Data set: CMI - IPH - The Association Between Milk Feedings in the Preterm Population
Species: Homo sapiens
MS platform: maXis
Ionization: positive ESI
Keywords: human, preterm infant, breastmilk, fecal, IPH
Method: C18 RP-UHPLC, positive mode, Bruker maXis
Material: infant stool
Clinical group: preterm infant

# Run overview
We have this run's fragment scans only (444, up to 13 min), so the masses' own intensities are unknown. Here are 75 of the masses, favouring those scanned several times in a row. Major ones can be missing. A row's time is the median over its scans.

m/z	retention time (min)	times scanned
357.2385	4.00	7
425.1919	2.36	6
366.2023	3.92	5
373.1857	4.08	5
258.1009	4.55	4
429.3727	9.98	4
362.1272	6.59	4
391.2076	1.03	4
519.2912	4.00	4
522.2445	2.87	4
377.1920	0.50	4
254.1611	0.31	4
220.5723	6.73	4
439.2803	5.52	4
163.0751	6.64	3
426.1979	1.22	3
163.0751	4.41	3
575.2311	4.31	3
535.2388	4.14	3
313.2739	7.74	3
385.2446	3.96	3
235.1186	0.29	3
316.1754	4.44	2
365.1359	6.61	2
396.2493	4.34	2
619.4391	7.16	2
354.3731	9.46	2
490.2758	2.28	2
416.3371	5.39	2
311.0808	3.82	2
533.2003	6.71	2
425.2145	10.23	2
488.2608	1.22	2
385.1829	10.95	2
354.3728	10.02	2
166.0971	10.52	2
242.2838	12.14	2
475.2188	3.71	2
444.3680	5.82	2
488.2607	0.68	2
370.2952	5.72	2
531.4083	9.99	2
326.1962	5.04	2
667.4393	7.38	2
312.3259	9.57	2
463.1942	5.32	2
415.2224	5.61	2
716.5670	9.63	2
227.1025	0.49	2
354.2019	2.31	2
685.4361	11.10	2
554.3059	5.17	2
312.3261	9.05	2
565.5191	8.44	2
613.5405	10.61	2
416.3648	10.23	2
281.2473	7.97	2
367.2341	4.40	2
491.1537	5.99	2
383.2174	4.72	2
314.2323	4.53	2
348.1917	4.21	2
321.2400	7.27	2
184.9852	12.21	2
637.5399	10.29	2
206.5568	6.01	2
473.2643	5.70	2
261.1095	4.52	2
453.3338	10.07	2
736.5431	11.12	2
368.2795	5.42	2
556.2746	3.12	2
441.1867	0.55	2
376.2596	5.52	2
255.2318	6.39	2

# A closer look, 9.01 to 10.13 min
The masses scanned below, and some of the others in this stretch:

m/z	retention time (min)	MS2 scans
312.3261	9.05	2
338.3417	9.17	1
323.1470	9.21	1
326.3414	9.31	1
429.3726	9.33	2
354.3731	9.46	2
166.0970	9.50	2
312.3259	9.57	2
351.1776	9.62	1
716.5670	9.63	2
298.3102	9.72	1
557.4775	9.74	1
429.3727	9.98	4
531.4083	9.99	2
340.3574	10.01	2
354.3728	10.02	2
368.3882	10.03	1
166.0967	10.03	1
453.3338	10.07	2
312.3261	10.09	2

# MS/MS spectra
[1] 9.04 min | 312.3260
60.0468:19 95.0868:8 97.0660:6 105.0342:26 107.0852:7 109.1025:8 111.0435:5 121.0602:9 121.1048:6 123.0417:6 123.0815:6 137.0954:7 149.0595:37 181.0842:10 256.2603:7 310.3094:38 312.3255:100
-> Ion formula probably C20H42NO+. This scan alone may not settle the call.

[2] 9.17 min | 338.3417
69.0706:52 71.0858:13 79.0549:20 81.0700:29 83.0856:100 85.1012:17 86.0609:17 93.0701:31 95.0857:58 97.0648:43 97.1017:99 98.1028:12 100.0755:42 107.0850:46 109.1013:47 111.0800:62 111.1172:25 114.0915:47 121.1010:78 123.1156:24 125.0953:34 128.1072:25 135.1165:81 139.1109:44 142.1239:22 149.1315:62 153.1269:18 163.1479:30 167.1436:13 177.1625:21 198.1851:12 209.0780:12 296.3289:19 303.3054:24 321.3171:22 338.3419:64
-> Fragments: 135.1165 C10H15+, 97.1017 C7H13+, 83.0856 C6H11+. Ion C22H44NO+, likely [M+H]+ of C22H43NO; structure open. Estimated probability 0.95. Likely class: Fatty Acyls.

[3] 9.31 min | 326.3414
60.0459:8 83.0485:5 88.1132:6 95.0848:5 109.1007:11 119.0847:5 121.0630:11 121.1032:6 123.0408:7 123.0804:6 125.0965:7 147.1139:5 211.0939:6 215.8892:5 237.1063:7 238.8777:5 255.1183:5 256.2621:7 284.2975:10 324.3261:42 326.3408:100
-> Ion formula probably C21H44NO+. This scan alone may not settle the call.

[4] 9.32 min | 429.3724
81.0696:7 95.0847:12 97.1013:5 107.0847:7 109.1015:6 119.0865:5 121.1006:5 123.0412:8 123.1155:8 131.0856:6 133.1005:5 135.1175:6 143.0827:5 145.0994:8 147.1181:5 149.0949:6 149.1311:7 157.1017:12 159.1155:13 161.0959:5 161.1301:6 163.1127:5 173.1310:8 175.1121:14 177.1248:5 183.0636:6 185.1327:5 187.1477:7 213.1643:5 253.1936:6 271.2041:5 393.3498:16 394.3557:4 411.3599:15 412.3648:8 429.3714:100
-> Ion formula C29H49O2+; adduct and structure open. This scan alone may not settle the call.

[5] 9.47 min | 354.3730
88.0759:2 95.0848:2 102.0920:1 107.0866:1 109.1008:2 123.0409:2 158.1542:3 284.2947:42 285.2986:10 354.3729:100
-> Ion C23H48NO+, likely [M+H]+ of C23H47NO; structure open. Estimated probability 0.97. Likely class: Fatty Acyls.

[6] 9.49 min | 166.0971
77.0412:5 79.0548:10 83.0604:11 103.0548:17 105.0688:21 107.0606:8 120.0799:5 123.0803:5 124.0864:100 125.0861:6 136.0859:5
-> Ion formula probably C8H12N3O+. Estimated probability 0.63.

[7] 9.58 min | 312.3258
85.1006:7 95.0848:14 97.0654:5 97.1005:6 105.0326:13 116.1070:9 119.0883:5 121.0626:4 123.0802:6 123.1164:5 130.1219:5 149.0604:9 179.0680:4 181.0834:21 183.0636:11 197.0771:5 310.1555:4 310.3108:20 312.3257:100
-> Ion formula probably C20H42NO+. This scan alone may not settle the call.

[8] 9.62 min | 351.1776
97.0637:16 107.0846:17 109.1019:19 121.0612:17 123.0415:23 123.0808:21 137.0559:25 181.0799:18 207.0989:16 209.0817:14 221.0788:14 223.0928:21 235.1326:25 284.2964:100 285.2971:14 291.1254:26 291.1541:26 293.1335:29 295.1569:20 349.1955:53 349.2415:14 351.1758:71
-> Ion formula probably C17H28NaO6+. The call may need more than this one scan.

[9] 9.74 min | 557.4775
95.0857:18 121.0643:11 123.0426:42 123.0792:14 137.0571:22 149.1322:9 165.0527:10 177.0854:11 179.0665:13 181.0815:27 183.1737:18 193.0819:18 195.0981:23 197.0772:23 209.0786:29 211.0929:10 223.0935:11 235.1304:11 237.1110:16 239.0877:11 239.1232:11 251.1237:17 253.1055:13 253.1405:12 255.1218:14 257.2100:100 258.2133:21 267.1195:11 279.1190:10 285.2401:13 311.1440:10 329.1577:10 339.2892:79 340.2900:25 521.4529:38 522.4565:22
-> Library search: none. No formula scored well. Small ions: 149.1322 C11H17+, 121.0643 C8H9O+, 95.0857 C7H11+.

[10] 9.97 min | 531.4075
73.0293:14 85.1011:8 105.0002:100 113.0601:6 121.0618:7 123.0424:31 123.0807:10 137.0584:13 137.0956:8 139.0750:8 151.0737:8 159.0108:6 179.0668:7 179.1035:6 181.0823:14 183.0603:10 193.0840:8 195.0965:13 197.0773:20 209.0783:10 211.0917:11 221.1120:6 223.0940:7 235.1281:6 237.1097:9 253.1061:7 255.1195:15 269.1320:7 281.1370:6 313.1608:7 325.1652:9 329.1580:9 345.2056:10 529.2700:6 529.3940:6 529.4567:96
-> Ion formula C30H59O5S+; adduct and structure open. This scan alone may not settle the call.

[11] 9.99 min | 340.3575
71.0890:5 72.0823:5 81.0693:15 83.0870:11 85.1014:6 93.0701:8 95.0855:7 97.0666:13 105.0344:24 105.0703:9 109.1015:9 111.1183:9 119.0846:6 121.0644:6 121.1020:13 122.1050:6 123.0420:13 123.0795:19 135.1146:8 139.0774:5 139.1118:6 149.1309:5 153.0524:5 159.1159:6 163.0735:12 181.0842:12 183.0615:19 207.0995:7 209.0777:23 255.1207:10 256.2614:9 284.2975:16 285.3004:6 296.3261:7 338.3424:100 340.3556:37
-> Ion formula C22H46NO+; adduct and structure open. This scan alone may not settle the call.

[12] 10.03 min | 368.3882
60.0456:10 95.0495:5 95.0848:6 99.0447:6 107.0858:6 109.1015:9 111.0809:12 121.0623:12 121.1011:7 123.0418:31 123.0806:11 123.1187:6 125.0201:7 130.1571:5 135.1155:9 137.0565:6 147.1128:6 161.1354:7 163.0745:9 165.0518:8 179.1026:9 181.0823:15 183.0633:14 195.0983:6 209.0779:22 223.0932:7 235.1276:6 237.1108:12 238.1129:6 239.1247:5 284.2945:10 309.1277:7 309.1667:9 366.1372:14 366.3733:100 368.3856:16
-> Ion formula probably C24H50NO+. The call may need more than this one scan.

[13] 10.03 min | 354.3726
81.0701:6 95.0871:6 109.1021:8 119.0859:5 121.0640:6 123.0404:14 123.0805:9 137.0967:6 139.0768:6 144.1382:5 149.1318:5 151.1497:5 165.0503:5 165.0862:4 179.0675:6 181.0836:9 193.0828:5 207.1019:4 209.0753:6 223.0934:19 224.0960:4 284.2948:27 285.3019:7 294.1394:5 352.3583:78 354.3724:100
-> Ion formula C23H48NO+; adduct and structure open.

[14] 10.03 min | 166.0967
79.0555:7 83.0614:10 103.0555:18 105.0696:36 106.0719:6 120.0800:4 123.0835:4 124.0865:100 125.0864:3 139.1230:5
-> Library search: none. No formula scored well. Neutral losses: C2H2O to 124.0865. Small ions: 124.0865 C6H10N3+, 105.0696 C8H9+.

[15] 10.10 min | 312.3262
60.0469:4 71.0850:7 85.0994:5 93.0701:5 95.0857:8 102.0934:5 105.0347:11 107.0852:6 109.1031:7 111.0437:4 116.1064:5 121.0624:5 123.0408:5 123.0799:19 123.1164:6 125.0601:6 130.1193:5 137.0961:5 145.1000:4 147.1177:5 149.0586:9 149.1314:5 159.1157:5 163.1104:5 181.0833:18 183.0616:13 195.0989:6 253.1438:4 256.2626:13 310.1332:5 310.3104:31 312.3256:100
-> Assigned ions: 256.2626 C16H34NO+, 95.0857 C7H11+, 71.0850 C5H11+. Ion C20H42NO+, likely [M+H]+ of C20H41NO; structure open.

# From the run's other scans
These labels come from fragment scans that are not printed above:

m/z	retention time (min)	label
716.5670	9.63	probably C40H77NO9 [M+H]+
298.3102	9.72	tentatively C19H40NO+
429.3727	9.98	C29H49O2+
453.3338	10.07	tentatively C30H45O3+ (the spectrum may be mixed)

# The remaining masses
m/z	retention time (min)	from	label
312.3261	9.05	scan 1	tentatively C20H42NO+
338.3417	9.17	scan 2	probably C22H43NO [M+H]+
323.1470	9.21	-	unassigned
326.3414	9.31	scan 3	tentatively C21H44NO+
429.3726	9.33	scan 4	probably C29H49O2+
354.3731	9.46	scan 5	probably C23H47NO [M+H]+
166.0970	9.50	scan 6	tentatively C8H12N3O+
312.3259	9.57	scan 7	tentatively C20H42NO+
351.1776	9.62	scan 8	tentatively C17H28NaO6+
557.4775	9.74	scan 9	unassigned
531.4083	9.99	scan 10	probably C30H59O5S+
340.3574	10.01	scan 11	probably C22H46NO+
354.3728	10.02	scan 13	probably C23H48NO+
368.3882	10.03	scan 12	tentatively C24H50NO+
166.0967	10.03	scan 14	unassigned
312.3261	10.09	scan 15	probably C20H41NO [M+H]+